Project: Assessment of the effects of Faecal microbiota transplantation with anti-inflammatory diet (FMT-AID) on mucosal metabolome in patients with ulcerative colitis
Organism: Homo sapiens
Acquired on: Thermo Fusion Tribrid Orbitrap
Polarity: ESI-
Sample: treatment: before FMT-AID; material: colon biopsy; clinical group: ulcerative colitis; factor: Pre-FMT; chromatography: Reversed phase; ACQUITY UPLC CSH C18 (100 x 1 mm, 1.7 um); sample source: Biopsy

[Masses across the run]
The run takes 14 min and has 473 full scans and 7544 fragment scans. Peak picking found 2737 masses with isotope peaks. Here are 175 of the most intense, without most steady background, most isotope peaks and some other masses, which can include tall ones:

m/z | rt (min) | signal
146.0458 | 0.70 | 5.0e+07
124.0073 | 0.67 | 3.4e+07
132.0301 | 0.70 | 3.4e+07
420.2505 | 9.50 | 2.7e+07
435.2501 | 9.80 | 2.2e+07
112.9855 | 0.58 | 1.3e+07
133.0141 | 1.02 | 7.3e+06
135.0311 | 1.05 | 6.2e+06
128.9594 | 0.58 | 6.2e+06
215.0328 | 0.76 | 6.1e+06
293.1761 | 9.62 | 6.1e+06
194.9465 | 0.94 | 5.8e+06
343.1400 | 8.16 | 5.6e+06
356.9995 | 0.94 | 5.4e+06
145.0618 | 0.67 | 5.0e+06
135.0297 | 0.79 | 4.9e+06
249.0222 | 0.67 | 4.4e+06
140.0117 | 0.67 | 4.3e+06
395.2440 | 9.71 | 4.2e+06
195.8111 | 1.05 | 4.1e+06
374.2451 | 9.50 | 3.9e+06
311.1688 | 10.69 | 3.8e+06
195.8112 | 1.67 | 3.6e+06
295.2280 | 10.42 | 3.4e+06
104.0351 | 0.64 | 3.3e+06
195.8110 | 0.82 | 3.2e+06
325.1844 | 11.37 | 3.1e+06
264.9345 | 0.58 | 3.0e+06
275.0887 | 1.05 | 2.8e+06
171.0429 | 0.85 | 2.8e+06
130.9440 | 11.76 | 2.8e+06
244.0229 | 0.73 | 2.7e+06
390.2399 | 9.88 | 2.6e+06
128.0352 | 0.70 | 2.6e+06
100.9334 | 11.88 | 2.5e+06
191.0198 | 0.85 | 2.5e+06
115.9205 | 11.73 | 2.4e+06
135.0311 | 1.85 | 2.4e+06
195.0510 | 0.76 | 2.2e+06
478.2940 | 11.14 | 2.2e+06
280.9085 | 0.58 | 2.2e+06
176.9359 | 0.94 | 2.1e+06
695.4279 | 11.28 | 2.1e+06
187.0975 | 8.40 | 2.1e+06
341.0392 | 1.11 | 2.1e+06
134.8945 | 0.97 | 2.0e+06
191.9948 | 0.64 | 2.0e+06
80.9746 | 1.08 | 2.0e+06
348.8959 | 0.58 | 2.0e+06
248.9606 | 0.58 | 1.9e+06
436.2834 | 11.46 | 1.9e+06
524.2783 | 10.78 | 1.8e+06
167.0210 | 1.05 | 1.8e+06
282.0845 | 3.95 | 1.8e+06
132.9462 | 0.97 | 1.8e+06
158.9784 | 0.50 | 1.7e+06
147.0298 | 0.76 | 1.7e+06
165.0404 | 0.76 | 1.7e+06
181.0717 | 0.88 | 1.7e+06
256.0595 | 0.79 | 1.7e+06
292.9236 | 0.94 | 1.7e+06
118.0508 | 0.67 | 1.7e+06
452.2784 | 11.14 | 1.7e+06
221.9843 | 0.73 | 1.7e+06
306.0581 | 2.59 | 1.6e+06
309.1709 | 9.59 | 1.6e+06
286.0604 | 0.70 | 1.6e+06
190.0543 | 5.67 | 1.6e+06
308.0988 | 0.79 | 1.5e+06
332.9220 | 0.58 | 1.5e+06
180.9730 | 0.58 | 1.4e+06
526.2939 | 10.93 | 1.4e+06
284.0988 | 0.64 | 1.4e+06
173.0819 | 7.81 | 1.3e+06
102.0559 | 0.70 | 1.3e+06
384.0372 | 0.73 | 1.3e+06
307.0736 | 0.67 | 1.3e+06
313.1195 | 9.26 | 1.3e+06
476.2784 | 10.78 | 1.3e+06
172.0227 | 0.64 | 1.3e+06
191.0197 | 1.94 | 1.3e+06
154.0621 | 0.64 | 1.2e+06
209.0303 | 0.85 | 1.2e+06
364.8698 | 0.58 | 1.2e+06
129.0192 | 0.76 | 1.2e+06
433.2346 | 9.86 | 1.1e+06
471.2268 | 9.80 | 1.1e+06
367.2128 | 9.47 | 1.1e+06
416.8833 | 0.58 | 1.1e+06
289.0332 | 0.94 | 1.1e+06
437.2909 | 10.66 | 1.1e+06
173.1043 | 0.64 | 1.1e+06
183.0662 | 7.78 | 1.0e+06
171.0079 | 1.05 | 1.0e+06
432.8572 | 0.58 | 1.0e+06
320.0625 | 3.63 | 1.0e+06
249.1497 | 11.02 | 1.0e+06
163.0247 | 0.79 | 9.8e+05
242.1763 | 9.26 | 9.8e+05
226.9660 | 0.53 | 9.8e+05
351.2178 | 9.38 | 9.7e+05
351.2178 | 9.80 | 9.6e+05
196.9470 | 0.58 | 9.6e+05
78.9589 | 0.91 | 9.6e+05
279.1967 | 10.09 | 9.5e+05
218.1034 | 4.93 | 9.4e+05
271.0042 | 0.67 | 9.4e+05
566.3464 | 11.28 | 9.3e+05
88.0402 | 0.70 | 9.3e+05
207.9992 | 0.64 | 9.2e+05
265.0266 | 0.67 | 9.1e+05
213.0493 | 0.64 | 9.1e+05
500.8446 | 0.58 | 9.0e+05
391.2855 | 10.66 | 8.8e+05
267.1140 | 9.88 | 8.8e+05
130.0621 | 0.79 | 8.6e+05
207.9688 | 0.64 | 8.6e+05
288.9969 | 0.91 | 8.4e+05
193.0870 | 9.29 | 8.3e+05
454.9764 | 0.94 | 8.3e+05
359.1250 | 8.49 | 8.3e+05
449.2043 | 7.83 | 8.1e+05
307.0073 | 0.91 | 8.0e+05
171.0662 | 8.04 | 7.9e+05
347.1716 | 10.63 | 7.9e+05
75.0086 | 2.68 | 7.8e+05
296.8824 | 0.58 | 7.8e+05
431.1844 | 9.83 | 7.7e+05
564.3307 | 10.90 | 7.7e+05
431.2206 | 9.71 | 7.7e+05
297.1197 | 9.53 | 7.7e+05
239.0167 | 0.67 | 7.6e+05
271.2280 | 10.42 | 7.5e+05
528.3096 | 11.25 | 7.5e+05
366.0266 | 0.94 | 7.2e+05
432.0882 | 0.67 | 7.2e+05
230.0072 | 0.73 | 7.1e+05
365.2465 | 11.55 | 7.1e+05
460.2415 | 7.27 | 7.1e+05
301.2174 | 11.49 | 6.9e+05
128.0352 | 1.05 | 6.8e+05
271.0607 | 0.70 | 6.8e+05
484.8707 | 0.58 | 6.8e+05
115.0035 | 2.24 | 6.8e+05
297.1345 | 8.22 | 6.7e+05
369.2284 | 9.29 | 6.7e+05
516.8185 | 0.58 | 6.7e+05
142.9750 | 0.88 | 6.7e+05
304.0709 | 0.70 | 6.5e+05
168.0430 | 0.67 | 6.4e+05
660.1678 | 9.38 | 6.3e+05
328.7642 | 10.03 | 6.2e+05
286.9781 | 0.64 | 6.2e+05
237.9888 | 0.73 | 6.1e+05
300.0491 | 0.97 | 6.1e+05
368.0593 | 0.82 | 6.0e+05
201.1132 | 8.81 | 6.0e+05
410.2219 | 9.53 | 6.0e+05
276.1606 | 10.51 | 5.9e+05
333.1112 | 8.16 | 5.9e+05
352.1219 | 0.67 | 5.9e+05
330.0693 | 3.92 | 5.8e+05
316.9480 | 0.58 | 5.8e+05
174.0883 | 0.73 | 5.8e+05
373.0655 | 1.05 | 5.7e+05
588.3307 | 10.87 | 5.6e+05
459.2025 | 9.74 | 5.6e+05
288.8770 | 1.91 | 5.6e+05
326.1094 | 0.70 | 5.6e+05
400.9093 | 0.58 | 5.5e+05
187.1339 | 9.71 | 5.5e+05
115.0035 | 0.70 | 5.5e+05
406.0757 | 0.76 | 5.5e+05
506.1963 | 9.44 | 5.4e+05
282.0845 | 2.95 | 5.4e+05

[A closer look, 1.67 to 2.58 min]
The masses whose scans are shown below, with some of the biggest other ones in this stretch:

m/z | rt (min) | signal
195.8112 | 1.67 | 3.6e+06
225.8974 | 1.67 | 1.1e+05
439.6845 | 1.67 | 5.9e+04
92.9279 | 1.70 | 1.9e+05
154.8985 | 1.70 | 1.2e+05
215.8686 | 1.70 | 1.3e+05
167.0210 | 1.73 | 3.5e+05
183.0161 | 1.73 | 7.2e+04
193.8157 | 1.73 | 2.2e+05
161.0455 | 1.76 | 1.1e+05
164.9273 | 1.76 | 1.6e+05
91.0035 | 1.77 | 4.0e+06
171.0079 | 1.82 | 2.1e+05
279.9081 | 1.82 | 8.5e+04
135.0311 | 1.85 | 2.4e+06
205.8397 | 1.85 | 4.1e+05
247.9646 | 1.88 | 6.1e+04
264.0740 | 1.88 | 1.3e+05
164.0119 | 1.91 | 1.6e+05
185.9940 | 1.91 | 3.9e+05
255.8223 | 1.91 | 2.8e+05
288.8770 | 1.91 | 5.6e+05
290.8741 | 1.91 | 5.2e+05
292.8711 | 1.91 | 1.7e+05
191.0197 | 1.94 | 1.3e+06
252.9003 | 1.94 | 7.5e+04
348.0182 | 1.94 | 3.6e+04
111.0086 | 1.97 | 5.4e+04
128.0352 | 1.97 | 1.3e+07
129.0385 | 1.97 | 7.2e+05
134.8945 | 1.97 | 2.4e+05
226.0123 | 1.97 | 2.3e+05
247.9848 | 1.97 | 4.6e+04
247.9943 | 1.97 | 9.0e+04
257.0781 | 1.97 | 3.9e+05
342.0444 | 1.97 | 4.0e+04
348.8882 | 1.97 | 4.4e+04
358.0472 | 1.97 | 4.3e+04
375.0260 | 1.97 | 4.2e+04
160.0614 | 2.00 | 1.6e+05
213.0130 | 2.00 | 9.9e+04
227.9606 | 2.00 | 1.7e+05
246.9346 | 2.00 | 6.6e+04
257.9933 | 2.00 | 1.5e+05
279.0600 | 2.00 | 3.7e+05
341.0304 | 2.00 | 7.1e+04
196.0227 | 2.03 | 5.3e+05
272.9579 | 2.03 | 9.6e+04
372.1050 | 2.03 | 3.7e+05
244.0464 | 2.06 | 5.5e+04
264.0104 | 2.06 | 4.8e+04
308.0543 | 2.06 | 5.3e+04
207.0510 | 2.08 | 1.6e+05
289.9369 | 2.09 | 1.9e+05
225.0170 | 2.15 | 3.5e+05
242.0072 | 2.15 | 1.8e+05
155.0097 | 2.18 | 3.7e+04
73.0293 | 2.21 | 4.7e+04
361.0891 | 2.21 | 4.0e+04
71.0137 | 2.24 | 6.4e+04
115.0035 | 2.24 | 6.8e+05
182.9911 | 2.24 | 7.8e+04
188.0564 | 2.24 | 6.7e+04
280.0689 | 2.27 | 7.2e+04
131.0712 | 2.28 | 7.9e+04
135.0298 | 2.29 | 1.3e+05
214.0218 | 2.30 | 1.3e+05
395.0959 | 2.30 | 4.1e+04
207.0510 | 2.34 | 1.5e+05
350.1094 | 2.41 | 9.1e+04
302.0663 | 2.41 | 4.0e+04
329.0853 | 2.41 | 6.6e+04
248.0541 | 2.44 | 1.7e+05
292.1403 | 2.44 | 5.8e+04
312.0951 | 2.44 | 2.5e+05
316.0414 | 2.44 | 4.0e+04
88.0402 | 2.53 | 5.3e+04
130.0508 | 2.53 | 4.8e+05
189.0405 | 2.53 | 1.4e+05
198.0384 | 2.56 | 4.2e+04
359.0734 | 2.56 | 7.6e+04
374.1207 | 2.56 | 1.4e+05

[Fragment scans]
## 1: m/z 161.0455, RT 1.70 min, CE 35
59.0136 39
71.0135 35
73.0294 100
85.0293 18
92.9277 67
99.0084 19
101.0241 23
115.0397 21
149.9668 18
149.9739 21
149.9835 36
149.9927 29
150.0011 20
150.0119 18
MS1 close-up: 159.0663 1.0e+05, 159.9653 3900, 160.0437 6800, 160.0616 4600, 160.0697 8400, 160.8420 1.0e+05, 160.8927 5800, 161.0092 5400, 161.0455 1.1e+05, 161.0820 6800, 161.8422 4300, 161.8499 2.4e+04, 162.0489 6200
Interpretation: The ion is C6H9O5-. The spectrum may be mixed.

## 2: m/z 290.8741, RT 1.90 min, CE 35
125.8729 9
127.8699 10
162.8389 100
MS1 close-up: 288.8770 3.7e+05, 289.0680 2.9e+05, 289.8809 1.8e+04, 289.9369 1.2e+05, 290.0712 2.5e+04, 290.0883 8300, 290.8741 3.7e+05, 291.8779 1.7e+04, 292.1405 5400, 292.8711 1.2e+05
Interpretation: Likely inorganic or metal-containing ion. Confidence 0.80.

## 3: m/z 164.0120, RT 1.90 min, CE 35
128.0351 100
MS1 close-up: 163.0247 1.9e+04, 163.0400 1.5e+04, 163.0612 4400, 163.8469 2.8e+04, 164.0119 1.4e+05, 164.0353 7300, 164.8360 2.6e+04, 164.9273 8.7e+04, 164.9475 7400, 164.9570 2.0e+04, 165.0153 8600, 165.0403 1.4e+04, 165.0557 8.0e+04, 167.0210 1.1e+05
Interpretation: The ion is C5H7ClNO3-. A better scan would help confirm this. Confidence 0.98.
Annotated peaks:
  128.0351: C5H6NO3- (HCl lost)
Possible structures for C5H7NO3 [M+Cl]- (probability):
  Pyroglutamic acid, O=C1CCC(C(=O)O)N1, p=27%
  none of these, p=73%

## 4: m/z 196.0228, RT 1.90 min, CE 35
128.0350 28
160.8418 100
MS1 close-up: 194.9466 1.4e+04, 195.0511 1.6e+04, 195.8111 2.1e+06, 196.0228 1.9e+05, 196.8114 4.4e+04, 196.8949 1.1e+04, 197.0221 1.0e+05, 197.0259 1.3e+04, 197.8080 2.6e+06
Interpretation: The ion is C6H7NNaO5-. Another ion of the same compound would help confirm this. Some main peaks are unassigned, so the spectrum may be mixed. The spectrum may be mixed.

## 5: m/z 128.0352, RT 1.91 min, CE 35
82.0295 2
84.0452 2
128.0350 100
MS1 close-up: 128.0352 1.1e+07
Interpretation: Appears at about the same time as scan 3, and together they fit one molecule, C5H7NO3, as [M+Cl]- there and [M-H]- here. The ion is then C5H6NO3-.
Annotated peaks:
  128.0350: C5H6NO3- (precursor)
  84.0452: C4H6NO- (CO2 lost)
  82.0295: C4H4NO- (CH2O2 lost)

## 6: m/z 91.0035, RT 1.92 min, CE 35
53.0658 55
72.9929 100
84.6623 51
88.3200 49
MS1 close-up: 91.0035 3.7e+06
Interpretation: Ion formula probably C2H3O4-. A better scan would help confirm this. Some main peaks are unassigned, so the spectrum may be mixed.

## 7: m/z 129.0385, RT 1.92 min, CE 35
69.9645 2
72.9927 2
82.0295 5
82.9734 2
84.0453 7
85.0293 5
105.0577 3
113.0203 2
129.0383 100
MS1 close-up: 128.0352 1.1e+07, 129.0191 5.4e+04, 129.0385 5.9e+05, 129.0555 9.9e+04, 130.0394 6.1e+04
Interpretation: Ion formula probably C5H6NO3-. What was isolated is the M+1 isotope of that ion. Confidence 0.73.

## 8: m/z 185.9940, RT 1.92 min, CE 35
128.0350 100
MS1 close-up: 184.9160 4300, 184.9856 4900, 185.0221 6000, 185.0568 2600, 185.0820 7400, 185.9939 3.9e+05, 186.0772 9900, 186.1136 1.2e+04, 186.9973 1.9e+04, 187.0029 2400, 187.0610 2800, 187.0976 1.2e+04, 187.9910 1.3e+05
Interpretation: Ion C5H6ClNNaO3-, likely [M+Na-2H]- of C5H8ClNO3; structure open. Another ion of the same compound would help confirm this. Confidence 0.75.
Annotated peaks:
  128.0350: C5H6NO3- (ClNa lost)

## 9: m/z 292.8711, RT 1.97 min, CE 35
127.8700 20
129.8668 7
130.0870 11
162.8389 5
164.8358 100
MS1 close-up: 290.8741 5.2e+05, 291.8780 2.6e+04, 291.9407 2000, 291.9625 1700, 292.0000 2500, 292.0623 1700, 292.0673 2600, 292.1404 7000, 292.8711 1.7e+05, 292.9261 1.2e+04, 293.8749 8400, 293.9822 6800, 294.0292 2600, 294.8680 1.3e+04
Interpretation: Likely inorganic or metal-containing ion. Confidence 0.80.

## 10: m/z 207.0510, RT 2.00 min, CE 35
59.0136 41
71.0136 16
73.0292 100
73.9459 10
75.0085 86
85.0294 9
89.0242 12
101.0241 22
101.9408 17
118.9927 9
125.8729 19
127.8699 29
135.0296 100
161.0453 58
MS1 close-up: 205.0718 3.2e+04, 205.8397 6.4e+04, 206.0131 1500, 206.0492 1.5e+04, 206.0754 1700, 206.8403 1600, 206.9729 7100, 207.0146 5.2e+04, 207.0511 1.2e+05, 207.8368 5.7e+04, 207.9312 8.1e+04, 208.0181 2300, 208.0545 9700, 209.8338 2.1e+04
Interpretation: The ion is C7H11O7-. Confidence 0.99.
Annotated peaks:
  161.0453: C6H9O5- (CH2O2 lost)
  135.0296: C4H7O5- (C3H4O2 lost)
  101.0241: C4H5O3-
  89.0242: C3H5O3-
  85.0294: C4H5O2-
  75.0085: C2H3O3-
  73.0292: C3H5O2-
  71.0136: C3H3O2-
  59.0136: C2H3O2-

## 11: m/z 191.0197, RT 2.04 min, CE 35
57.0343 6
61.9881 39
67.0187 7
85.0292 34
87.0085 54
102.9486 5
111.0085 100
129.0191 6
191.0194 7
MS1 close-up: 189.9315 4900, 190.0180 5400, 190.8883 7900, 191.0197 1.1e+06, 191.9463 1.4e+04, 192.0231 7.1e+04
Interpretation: The ion is C6H7O7-. Confidence 0.99.
Annotated peaks:
  191.0194: C6H7O7- (precursor)
  129.0191: C5H5O4- (CH2O3 lost)
  111.0085: C5H3O3- (CH4O4 lost)
  87.0085: C3H3O3-
  85.0292: C4H5O2-
  67.0187: C4H3O-
  57.0343: C3H5O-

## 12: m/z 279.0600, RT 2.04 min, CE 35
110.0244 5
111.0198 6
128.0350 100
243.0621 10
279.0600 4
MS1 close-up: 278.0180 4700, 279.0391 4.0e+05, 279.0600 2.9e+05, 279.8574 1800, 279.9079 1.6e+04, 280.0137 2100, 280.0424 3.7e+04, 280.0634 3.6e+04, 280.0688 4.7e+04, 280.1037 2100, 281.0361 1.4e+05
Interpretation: The ion is C10H12N2NaO6-. Another ion of the same compound would help confirm this. Confidence 0.98.
Annotated peaks:
  279.0600: C10H12N2NaO6- (precursor)
  243.0621: C9H11N2O6- (CHNa lost)
  128.0350: C5H6NO3-
  111.0198: C4H3N2O2-
  110.0244: C5H4NO2-

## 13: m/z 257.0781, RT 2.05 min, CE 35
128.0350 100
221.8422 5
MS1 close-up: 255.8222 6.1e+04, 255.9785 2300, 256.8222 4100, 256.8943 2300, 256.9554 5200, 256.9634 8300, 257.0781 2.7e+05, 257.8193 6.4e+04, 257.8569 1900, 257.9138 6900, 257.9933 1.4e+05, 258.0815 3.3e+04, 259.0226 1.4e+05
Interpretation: Appears at about the same time as scan 3, and together they fit one molecule, C5H7NO3, as [M+Cl]- there and [2M-H]- here. That would make the ion C10H13N2O6-.
Annotated peaks:
  128.0350: C5H6NO3-

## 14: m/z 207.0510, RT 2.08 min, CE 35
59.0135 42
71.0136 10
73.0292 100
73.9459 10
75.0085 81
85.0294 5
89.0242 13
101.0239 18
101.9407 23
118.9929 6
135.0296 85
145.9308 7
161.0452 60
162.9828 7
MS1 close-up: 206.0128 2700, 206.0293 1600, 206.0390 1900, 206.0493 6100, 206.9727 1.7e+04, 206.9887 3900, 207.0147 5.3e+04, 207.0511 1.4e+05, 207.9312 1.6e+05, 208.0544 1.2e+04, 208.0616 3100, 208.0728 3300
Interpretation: The ion is C7H11O7-. Confidence 0.99.
Annotated peaks:
  161.0452: C6H9O5- (CH2O2 lost)
  135.0296: C4H7O5- (C3H4O2 lost)
  101.0239: C4H5O3-
  89.0242: C3H5O3-
  85.0294: C4H5O2-
  75.0085: C2H3O3-
  73.0292: C3H5O2-
  71.0136: C3H3O2-
  59.0135: C2H3O2-

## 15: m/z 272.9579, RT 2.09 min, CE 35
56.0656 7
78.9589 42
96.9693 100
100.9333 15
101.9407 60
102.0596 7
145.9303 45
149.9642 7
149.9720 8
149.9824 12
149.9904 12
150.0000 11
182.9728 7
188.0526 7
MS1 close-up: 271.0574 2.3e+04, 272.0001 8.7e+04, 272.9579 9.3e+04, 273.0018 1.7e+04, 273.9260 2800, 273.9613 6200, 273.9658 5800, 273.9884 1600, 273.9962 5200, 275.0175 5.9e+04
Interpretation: Likely inorganic or metal-containing ion. Confidence 0.65.

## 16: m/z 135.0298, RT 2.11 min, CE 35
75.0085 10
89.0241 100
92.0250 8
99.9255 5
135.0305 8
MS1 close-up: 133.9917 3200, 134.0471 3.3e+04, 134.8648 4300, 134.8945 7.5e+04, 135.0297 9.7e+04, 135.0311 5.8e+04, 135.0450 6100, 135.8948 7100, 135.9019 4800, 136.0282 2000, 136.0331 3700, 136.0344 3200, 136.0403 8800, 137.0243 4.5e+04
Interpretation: The ion is C4H7O5-. Confidence 1.00.
Annotated peaks:
  135.0305: C4H7O5- (precursor)
  89.0241: C3H5O3- (CH2O2 lost)
  75.0085: C2H3O3- (C2H4O2 lost)

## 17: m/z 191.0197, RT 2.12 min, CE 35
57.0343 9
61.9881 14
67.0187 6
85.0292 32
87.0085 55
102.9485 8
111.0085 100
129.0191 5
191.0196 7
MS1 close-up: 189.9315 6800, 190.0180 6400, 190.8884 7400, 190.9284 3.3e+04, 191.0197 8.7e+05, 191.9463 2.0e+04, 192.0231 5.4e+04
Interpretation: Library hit: Citric acid; C6H8O7; [M-H]-; O=C(O)CC(O)(CC(=O)O)C(=O)O. Belongs to Organic acids and derivatives > Carboxylic acids and derivatives.
Annotated peaks:
  191.0196: C6H7O7- (precursor)
  129.0191: C5H5O4- (CH2O3 lost)
  111.0085: C5H3O3- (CH4O4 lost)
  87.0085: C3H3O3-
  85.0292: C4H5O2-
  67.0187: C4H3O-
  57.0343: C3H5O-

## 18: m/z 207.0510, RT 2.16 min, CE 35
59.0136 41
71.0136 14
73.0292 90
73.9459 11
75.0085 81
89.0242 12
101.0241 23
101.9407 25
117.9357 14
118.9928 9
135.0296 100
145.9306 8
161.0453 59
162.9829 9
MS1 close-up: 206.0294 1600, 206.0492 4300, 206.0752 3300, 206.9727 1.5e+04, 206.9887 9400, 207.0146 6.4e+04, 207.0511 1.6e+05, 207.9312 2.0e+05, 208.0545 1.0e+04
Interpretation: The ion is C7H11O7-. Confidence 0.99.
Annotated peaks:
  161.0453: C6H9O5- (CH2O2 lost)
  135.0296: C4H7O5- (C3H4O2 lost)
  101.0241: C4H5O3-
  89.0242: C3H5O3-
  75.0085: C2H3O3-
  73.0292: C3H5O2-
  71.0136: C3H3O2-
  59.0136: C2H3O2-

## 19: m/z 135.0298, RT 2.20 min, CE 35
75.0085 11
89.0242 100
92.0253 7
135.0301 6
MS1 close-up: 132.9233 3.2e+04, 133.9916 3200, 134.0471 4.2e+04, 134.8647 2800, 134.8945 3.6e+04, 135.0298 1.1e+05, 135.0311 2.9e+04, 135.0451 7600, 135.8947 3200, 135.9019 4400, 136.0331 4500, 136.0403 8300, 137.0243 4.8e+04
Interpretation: The ion is C4H7O5-. Confidence 1.00.
Annotated peaks:
  135.0301: C4H7O5- (precursor)
  89.0242: C3H5O3- (CH2O2 lost)
  75.0085: C2H3O3- (C2H4O2 lost)

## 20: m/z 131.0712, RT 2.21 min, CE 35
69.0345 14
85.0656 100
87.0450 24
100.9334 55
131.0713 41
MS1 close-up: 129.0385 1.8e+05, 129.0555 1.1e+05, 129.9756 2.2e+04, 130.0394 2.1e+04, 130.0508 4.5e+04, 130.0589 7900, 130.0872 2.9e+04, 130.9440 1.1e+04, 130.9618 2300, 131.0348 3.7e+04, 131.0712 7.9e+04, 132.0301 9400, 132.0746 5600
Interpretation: The ion is C6H11O3-. Confidence 0.99.
Annotated peaks:
  131.0713: C6H11O3- (precursor)
  87.0450: C4H7O2- (C2H4O lost)
  85.0656: C5H9O- (CH2O2 lost)
  69.0345: C4H5O- (C2H6O2 lost)

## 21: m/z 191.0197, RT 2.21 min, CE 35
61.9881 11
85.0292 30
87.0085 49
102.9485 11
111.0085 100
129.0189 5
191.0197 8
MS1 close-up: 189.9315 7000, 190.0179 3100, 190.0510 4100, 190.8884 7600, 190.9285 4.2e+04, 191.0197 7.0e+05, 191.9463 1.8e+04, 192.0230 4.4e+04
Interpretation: Level 2: Citric acid | C6H8O7 | [M-H]- | O=C(O)CC(O)(CC(=O)O)C(=O)O. Compound class: Organic acids and derivatives / Carboxylic acids and derivatives.
Annotated peaks:
  191.0197: C6H7O7- (precursor)
  129.0189: C5H5O4- (CH2O3 lost)
  111.0085: C5H3O3- (CH4O4 lost)
  87.0085: C3H3O3-
  85.0292: C4H5O2-

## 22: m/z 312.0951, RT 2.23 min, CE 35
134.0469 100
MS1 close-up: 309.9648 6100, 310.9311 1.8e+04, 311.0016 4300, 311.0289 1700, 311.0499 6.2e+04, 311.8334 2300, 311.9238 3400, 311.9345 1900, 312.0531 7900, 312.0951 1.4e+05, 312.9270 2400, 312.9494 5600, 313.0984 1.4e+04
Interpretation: The ion is C11H14N5O6-. Confidence 0.99.
Annotated peaks:
  134.0469: C5H4N5-

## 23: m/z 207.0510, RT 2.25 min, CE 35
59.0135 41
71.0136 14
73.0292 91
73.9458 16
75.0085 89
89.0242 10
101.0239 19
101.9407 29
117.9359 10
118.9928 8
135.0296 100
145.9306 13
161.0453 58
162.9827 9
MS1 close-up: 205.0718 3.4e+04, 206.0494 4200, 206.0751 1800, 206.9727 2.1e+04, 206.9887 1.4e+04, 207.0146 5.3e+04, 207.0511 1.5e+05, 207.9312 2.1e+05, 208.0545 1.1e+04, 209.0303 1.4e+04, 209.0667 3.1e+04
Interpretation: The ion is C7H11O7-. Confidence 0.99.
Annotated peaks:
  161.0453: C6H9O5- (CH2O2 lost)
  135.0296: C4H7O5- (C3H4O2 lost)
  101.0239: C4H5O3-
  89.0242: C3H5O3-
  75.0085: C2H3O3-
  73.0292: C3H5O2-
  71.0136: C3H3O2-
  59.0135: C2H3O2-

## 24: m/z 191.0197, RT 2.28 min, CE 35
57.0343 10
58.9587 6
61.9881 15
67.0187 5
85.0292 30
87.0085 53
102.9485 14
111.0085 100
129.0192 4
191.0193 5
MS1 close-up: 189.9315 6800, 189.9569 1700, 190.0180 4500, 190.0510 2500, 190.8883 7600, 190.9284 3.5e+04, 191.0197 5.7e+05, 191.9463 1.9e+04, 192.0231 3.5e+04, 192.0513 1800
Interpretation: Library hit: Citric acid; C6H8O7; [M-H]-; O=C(O)CC(O)(CC(=O)O)C(=O)O. Class: Organic acids and derivatives > Carboxylic acids and derivatives.
Annotated peaks:
  191.0193: C6H7O7- (precursor)
  129.0192: C5H5O4- (CH2O3 lost)
  111.0085: C5H3O3- (CH4O4 lost)
  87.0085: C3H3O3-
  85.0292: C4H5O2-
  67.0187: C4H3O-
  57.0343: C3H5O-

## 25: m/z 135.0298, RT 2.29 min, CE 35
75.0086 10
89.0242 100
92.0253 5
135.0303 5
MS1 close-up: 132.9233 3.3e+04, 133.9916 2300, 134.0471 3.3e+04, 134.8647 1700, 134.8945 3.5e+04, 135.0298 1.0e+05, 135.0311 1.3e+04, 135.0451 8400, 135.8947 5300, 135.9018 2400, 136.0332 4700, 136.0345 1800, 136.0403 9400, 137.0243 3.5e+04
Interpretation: The ion is C4H7O5-. Confidence 1.00.
Annotated peaks:
  135.0303: C4H7O5- (precursor)
  89.0242: C3H5O3- (CH2O2 lost)
  75.0086: C2H3O3- (C2H4O2 lost)

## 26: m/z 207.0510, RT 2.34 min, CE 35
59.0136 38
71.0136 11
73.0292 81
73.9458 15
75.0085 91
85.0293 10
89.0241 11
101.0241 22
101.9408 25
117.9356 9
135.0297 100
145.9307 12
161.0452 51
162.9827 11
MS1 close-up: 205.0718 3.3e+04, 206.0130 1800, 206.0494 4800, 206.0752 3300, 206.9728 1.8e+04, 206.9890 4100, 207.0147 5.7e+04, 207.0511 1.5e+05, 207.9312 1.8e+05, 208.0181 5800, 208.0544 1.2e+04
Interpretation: The ion is C7H11O7-. Confidence 0.99.
Annotated peaks:
  161.0452: C6H9O5- (CH2O2 lost)
  135.0297: C4H7O5- (C3H4O2 lost)
  101.0241: C4H5O3-
  89.0241: C3H5O3-
  85.0293: C4H5O2-
  75.0085: C2H3O3-
  73.0292: C3H5O2-
  71.0136: C3H3O2-
  59.0136: C2H3O2-

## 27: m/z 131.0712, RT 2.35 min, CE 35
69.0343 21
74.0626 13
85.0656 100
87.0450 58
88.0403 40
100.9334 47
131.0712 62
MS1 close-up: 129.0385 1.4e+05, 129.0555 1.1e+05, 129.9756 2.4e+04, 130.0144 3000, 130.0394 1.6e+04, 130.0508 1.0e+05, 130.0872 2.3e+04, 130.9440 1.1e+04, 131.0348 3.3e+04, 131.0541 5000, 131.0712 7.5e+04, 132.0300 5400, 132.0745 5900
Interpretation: The ion is C6H11O3-. A better scan would help confirm this. Confidence 0.97.
Annotated peaks:
  131.0712: C6H11O3- (precursor)
  87.0450: C4H7O2- (C2H4O lost)
  85.0656: C5H9O- (CH2O2 lost)
  69.0343: C4H5O- (C2H6O2 lost)

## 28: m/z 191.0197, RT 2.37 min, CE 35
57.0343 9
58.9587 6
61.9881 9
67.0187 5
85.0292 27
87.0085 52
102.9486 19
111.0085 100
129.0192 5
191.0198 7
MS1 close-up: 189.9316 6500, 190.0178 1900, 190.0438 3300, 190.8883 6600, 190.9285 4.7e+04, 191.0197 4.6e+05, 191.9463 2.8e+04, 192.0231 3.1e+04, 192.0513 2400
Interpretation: C6H8O7, seen as [M-H]-. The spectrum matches Citric acid, O=C(O)CC(O)(CC(=O)O)C(=O)O (MSI level 2). Belongs to Organic acids and derivatives / Carboxylic acids and derivatives.
Annotated peaks:
  191.0198: C6H7O7- (precursor)
  129.0192: C5H5O4- (CH2O3 lost)
  111.0085: C5H3O3- (CH4O4 lost)
  87.0085: C3H3O3-
  85.0292: C4H5O2-
  67.0187: C4H3O-
  57.0343: C3H5O-

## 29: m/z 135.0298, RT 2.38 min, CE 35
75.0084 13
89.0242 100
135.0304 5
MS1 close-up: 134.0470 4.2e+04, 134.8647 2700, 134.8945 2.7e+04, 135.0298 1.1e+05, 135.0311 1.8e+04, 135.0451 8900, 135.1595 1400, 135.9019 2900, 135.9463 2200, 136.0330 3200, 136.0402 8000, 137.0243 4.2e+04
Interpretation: The ion is C4H7O5-. Confidence 1.00.
Annotated peaks:
  135.0304: C4H7O5- (precursor)
  89.0242: C3H5O3- (CH2O2 lost)
  75.0084: C2H3O3- (C2H4O2 lost)

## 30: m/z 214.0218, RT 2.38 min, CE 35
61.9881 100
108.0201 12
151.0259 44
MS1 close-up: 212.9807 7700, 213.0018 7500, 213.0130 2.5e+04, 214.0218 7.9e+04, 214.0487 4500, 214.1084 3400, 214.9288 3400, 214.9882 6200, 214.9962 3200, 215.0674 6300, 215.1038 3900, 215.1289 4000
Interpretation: Ion formula probably C5H4N5O5-. Confidence 0.78.
Annotated peaks:
  108.0201: C4H2N3O-

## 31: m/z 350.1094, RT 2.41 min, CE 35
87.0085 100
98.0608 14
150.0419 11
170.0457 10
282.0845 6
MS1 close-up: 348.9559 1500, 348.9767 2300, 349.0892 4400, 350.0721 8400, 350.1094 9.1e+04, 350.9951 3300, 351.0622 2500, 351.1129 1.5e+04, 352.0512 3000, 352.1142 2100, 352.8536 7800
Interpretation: Ion C13H20NO10-, likely [M-H]- of C13H21NO10; structure open. Confidence 0.97. Class: Organooxygen compounds.
Annotated peaks:
  170.0457: C7H8NO4-
  98.0608: C5H8NO-
  87.0085: C3H3O3-
Possible structures for C13H21NO10 [M-H]- (probability):
  N-Acetyl-9-O-acetylneuraminic acid, CC(=O)NC1C(O)CC(O)(C(=O)O)OC1C(O)C(O)COC(C)=O, p=47%
  7-O-Acetyl-N-acetylneuraminic acid, CC(=O)NC1C(O)CC(O)(C(=O)O)OC1C(OC(C)=O)C(O)CO, p=10%
  CC(=O)NC(C(O)CC(=O)C(=O)O)C(O)C(O)C(O)COC(C)=O, p=5%
  CC(=O)NC1C(O)CC(O)(C(=O)O)OC1C(O)C(CO)OC(C)=O, p=4%
  CC(=O)NC1C(OC(C)=O)CC(O)(C(=O)O)OC1C(O)C(O)CO, p=3%
  none of these, p=31%

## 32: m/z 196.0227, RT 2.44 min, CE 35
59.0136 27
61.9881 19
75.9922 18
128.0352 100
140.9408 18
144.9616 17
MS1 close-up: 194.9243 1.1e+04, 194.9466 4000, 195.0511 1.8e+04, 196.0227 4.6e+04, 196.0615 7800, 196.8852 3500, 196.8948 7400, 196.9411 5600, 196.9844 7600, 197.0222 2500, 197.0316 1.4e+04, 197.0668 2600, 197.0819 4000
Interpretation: The ion is C6H7NNaO5-. Another ion of the same compound would help confirm this. Confidence 0.91.
Annotated peaks:
  128.0352: C5H6NO3- (CHNaO2 lost)
  59.0136: C2H3O2-

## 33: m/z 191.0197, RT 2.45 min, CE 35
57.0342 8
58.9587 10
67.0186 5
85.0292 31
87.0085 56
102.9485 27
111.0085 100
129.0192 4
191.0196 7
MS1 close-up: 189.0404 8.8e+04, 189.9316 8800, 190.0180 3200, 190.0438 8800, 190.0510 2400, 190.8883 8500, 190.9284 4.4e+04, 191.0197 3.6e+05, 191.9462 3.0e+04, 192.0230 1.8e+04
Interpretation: [M-H]-, C6H8O7, O=C(O)CC(O)(CC(=O)O)C(=O)O, Citric acid [level 2]. Compound class: Organic acids and derivatives / Carboxylic acids and derivatives.
Annotated peaks:
  191.0196: C6H7O7- (precursor)
  129.0192: C5H5O4- (CH2O3 lost)
  111.0085: C5H3O3- (CH4O4 lost)
  87.0085: C3H3O3-
  85.0292: C4H5O2-
  67.0186: C4H3O-
  57.0342: C3H5O-

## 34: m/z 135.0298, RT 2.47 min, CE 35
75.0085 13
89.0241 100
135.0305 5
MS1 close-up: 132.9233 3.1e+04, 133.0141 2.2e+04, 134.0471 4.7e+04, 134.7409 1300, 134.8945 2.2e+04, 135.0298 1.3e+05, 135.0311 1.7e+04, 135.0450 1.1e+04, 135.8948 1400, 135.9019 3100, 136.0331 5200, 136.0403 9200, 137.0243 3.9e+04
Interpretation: The ion is C4H7O5-. Confidence 1.00.
Annotated peaks:
  135.0305: C4H7O5- (precursor)
  89.0241: C3H5O3- (CH2O2 lost)
  75.0085: C2H3O3- (C2H4O2 lost)

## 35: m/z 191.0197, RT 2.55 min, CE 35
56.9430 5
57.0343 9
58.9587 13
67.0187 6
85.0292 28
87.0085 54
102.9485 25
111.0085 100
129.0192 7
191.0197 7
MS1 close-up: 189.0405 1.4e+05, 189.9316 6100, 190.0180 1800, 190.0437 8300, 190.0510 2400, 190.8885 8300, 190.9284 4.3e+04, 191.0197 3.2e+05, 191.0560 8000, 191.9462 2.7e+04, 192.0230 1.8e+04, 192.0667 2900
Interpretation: Level 2: Citric acid | C6H8O7 | [M-H]- | O=C(O)CC(O)(CC(=O)O)C(=O)O. Belongs to Organic acids and derivatives > Carboxylic acids and derivatives.
Annotated peaks:
  191.0197: C6H7O7- (precursor)
  129.0192: C5H5O4- (CH2O3 lost)
  111.0085: C5H3O3- (CH4O4 lost)
  87.0085: C3H3O3-
  85.0292: C4H5O2-
  67.0187: C4H3O-
  57.0343: C3H5O-

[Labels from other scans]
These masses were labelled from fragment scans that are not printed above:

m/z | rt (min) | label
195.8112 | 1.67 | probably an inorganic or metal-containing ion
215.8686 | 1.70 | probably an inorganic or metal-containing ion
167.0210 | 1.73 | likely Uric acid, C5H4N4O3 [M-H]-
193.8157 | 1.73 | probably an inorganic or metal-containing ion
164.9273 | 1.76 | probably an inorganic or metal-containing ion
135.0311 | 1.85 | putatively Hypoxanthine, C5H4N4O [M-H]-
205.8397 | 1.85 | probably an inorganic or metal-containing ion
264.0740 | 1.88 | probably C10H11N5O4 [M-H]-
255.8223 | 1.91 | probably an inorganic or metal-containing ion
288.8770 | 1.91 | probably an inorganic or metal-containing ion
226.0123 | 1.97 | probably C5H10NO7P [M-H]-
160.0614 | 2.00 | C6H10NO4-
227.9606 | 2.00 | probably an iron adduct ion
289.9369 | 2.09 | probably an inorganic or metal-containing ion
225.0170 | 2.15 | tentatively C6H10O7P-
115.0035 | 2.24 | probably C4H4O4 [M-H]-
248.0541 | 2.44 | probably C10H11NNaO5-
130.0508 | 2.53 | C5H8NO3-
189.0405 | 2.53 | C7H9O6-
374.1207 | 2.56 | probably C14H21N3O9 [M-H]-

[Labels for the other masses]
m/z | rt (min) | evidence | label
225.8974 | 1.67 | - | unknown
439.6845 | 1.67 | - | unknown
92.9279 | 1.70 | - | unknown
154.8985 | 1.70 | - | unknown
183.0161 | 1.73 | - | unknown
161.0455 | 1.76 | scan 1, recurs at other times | probably C6H9O5- (the spectrum may be mixed) (perhaps background, or a peak's tail)
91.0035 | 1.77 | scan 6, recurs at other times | tentatively C2H3O4- (the spectrum may be mixed) (perhaps background, or a peak's tail)
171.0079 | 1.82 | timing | probably [M+Cl]- of the molecule that gives 135.0311 (putatively Hypoxanthine)
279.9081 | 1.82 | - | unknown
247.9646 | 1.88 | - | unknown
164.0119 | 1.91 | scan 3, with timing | probably [M-H]- of the molecule that gives 185.9940 (C5H8ClNO3)
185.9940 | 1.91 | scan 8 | probably C5H8ClNO3 [M+Na-2H]-
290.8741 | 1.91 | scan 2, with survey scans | probably an isotope peak of 288.8770
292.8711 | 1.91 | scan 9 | probably an inorganic or metal-containing ion
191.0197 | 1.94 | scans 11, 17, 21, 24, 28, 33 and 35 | putatively Citric acid, C6H8O7 [M-H]-
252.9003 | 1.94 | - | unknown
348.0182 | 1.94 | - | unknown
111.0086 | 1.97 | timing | probably an in-source fragment of the molecule that gives 191.0197 (putatively Citric acid)
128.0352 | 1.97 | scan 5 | C5H6NO3-, which with 196.0227, 257.0781 and 279.0600 fits [M-H]- of C5H7NO3
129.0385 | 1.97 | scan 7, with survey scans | probably an isotope peak of 128.0352
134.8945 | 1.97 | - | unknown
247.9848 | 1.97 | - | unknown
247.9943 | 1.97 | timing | probably [M+Na-2H]- of the molecule that gives 226.0123 (C5H10NO7P)
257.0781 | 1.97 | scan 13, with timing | probably [2M-H]- of the molecule that gives 128.0352 (C5H7NO3)
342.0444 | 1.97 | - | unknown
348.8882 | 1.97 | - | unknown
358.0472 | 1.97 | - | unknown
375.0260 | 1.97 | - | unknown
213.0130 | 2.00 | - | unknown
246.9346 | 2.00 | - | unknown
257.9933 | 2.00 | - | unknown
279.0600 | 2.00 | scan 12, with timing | probably [2M+Na-2H]- of the molecule that gives 128.0352 (C5H7NO3)
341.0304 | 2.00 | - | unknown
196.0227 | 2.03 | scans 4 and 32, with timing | probably [M-H+HCOONa]- of the molecule that gives 128.0352 (C5H7NO3)
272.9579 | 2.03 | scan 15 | probably an inorganic or metal-containing ion
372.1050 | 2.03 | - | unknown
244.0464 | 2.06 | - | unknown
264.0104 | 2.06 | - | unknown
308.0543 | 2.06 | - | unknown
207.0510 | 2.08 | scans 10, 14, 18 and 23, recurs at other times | C7H11O7- (perhaps background, or a peak's tail)
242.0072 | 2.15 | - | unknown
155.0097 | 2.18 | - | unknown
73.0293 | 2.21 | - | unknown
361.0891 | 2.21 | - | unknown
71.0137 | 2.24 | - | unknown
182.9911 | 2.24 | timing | probably [M-H+HCOONa]- of the molecule that gives 115.0035 (C4H4O4)
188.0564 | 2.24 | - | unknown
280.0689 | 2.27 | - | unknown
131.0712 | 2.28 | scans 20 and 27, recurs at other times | C6H11O3- (perhaps background, or a peak's tail)
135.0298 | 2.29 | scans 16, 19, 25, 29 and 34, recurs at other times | C4H7O5- (perhaps background, or a peak's tail)
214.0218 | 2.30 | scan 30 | tentatively C5H4N5O5-
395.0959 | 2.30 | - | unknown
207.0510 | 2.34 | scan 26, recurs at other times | C7H11O7- (perhaps background, or a peak's tail)
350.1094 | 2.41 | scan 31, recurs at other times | probably C13H21NO10 [M-H]- (perhaps background, or a peak's tail)
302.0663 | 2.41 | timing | probably [M+Cl]- of the molecule that gives 312.0951 (C10H13N5O4)
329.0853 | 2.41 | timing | probably [M+NO3]- of the molecule that gives 312.0951 (C10H13N5O4)
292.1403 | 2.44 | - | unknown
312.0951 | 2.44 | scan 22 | C11H14N5O6-, which with 302.0663 and 329.0853 fits [M+HCOO]- of C10H13N5O4
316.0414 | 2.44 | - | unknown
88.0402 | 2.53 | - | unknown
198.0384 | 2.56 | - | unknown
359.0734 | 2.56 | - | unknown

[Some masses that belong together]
- At 1.85 min, 2 masses probably come from one molecule, putatively Hypoxanthine (C5H4N4O): 135.0311 [M-H]- and 171.0079 [M+Cl]-.
- At 1.91 min, 2 masses probably come from one molecule, C5H8ClNO3: 185.9940 [M+Na-2H]- and 164.0119 [M-H]-.
- At 1.94 min, 2 masses probably come from one molecule, putatively Citric acid (C6H8O7): 191.0197 [M-H]- and 111.0086 fragment.
- At 1.97 min, 2 masses probably come from one molecule, C5H10NO7P: 226.0123 [M-H]- and 247.9943 [M+Na-2H]-.
- At 1.97 min, 4 masses probably come from one molecule, C5H7NO3: 128.0352 [M-H]-, 196.0227 [M-H+HCOONa]-, 257.0781 [2M-H]- and 279.0600 [2M+Na-2H]-.
- At 2.24 min, 2 masses probably come from one molecule, C4H4O4: 115.0035 [M-H]- and 182.9911 [M-H+HCOONa]-.
- At 2.44 min, 3 masses probably come from one molecule, C10H13N5O4: 312.0951 [M+HCOO]-, 302.0663 [M+Cl]- and 329.0853 [M+NO3]-.